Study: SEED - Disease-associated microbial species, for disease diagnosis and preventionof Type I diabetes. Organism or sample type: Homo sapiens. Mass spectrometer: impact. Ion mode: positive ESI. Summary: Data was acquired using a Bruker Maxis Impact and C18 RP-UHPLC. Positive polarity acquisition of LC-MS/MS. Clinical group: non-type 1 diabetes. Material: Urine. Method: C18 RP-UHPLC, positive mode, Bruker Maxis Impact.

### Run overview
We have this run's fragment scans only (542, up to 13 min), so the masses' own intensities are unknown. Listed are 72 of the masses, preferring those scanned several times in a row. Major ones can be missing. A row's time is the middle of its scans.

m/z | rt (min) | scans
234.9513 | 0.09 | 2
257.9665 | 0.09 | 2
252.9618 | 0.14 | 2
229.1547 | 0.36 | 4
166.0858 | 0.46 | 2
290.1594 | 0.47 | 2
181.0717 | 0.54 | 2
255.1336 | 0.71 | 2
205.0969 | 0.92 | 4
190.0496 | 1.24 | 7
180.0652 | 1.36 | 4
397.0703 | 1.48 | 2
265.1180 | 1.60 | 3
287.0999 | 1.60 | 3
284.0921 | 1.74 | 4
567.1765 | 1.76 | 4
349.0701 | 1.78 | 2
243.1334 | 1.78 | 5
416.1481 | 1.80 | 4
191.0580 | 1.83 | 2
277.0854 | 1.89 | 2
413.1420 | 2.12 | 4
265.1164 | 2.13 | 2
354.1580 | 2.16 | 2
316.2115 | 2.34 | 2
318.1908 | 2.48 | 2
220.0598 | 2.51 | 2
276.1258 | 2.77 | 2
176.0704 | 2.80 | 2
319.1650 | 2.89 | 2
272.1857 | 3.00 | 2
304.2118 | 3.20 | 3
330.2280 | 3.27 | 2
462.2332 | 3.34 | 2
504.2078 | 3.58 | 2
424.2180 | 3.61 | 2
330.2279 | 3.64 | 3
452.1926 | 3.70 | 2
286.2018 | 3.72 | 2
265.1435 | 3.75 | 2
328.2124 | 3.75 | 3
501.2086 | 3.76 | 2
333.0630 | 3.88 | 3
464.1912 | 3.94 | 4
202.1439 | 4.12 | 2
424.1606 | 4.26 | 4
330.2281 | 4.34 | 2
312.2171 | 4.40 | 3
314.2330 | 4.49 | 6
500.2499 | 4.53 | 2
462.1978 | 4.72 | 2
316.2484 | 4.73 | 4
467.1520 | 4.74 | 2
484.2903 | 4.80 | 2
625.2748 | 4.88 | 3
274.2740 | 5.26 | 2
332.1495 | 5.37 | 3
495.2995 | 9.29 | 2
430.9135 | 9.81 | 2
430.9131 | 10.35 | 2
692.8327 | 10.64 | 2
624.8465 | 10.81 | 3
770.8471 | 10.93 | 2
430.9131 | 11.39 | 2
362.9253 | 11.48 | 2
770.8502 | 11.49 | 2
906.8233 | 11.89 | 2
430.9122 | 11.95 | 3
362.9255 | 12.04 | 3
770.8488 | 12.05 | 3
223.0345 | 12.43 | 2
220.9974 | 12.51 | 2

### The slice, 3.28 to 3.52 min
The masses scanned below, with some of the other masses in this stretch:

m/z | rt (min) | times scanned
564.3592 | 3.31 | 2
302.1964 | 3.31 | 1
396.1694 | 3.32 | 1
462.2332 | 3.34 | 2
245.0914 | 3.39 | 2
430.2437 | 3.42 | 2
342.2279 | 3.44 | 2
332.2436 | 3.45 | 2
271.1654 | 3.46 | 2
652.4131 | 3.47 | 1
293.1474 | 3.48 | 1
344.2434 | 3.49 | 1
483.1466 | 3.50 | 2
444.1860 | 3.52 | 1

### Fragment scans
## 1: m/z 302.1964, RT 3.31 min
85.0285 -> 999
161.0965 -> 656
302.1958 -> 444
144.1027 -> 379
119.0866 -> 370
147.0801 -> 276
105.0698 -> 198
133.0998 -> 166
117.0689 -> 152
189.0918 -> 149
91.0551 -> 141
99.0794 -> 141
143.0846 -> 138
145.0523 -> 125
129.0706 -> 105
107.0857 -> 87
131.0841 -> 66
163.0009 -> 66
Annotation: Level 3: CAR 8:1;O | C15H27NO5 | [M+H]+.
Peak formulas, by exact mass: 302.1958 C15H28NO5+ precursor; 189.0918 C12H13O2+; 161.0965 C11H13O+; 147.0801 C10H11O+; 144.1027 C7H14NO2+; 143.0846 C11H11+; 129.0706 C10H9+; 119.0866 C9H11+; 117.0689 C9H9+; 107.0857 C8H11+; 105.0698 C8H9+; 99.0794 C6H11O+; 91.0551 C7H7+; 85.0285 C4H5O2+

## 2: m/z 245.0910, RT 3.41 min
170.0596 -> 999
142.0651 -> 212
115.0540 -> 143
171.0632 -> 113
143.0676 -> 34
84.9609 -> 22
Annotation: C13H13N2O3+; most likely C13H12N2O3 as [M+H]+. No structure assigned.
Peak formulas, by exact mass: 170.0596 C11H8NO+; 142.0651 C10H8N+; 115.0540 C9H7+

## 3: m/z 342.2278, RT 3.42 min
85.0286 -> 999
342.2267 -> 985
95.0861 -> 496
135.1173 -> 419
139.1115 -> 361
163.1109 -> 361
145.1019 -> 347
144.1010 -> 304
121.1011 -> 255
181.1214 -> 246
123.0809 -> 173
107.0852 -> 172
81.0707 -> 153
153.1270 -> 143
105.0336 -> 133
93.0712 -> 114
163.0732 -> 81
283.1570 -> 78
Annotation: Level 3: CAR 11:2;O | C18H31NO5 | [M+H]+. The places of the oxygens and of any double bond are not determined.
Peak formulas, by exact mass: 342.2267 C18H32NO5+ precursor; 181.1214 C11H17O2+; 163.1109 C11H15O+; 153.1270 C10H17O+; 145.1019 C11H13+; 144.1010 C7H14NO2+; 139.1115 C9H15O+; 135.1173 C10H15+; 123.0809 C8H11O+; 121.1011 C9H13+; 107.0852 C8H11+; 105.0336 C7H5O+; 95.0861 C7H11+; 93.0712 C7H9+; 85.0286 C4H5O2+; 81.0707 C6H9+

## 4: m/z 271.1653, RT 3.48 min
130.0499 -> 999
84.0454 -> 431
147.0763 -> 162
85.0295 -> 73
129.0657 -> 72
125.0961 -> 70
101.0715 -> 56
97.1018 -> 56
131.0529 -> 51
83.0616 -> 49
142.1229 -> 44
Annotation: C13H23N2O4+; most likely C13H22N2O4 as [M+H]+. No structure assigned. Likely class: Carboxylic acids and derivatives.
Peak formulas, by exact mass: 147.0763 C5H11N2O3+; 142.1229 C8H16NO+; 130.0499 C5H8NO3+; 129.0657 C5H9N2O2+; 125.0961 C8H13O+; 101.0715 C4H9N2O+; 97.1018 C7H13+; 85.0295 C4H5O2+; 84.0454 C4H6NO+; 83.0616 C4H7N2+

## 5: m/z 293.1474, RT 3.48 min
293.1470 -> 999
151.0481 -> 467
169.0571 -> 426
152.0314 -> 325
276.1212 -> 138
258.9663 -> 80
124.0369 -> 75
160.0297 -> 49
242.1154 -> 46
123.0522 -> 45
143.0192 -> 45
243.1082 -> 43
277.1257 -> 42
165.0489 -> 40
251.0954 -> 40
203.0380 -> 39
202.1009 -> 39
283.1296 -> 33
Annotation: Elutes with scan 4, and the two masses fit one molecule, C13H22N2O4, as [M+H]+ there and [M+Na]+ here. So this ion is probably C13H22N2NaO4+.
Peak formulas, by exact mass: 293.1470 C13H22N2NaO4+ precursor; 276.1212 C13H19NNaO4+; 152.0314 C5H7NNaO3+; 151.0481 C5H8N2NaO2+; 124.0369 C4H7NNaO2+; 123.0522 C4H8N2NaO+

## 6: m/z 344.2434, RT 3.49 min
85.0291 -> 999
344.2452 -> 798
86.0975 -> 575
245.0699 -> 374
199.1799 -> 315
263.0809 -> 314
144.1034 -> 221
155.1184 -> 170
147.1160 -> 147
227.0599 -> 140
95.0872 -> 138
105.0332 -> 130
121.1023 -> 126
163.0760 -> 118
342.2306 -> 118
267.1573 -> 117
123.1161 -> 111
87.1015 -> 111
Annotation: Lipid: CAR 11:1;O (C18H33NO5, [M+H]+).
Peak formulas, by exact mass: 344.2452 C18H34NO5+ precursor; 267.1573 C15H23O4+; 163.0760 C10H11O2+; 147.1160 C11H15+; 123.1161 C9H15+; 121.1023 C9H13+; 105.0332 C7H5O+; 86.0975 C5H12N+; 85.0291 C4H5O2+

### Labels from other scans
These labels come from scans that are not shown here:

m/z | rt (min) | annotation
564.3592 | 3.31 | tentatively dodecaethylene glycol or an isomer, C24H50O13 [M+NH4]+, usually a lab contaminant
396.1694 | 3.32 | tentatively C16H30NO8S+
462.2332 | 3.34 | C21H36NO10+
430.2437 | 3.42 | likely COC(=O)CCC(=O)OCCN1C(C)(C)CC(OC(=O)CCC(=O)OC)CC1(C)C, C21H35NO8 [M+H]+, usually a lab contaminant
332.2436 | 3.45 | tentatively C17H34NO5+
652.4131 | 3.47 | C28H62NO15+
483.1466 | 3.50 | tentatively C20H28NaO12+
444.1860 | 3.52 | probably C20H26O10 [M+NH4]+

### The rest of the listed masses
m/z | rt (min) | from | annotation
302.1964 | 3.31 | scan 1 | CAR 8:1;O, C15H27NO5 [M+H]+
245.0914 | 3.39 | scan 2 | probably C13H12N2O3 [M+H]+
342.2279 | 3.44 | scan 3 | CAR 11:2;O, C18H31NO5 [M+H]+
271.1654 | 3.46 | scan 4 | probably C13H22N2O4 [M+H]+
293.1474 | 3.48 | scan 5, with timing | probably [M+Na]+ of the molecule that gives 271.1654 (C13H22N2O4)
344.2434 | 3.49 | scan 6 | CAR 11:1;O, C18H33NO5 [M+H]+

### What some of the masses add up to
- At 3.46 min, 2 masses probably come from one molecule, C13H22N2O4: 271.1654 [M+H]+ and 293.1474 [M+Na]+.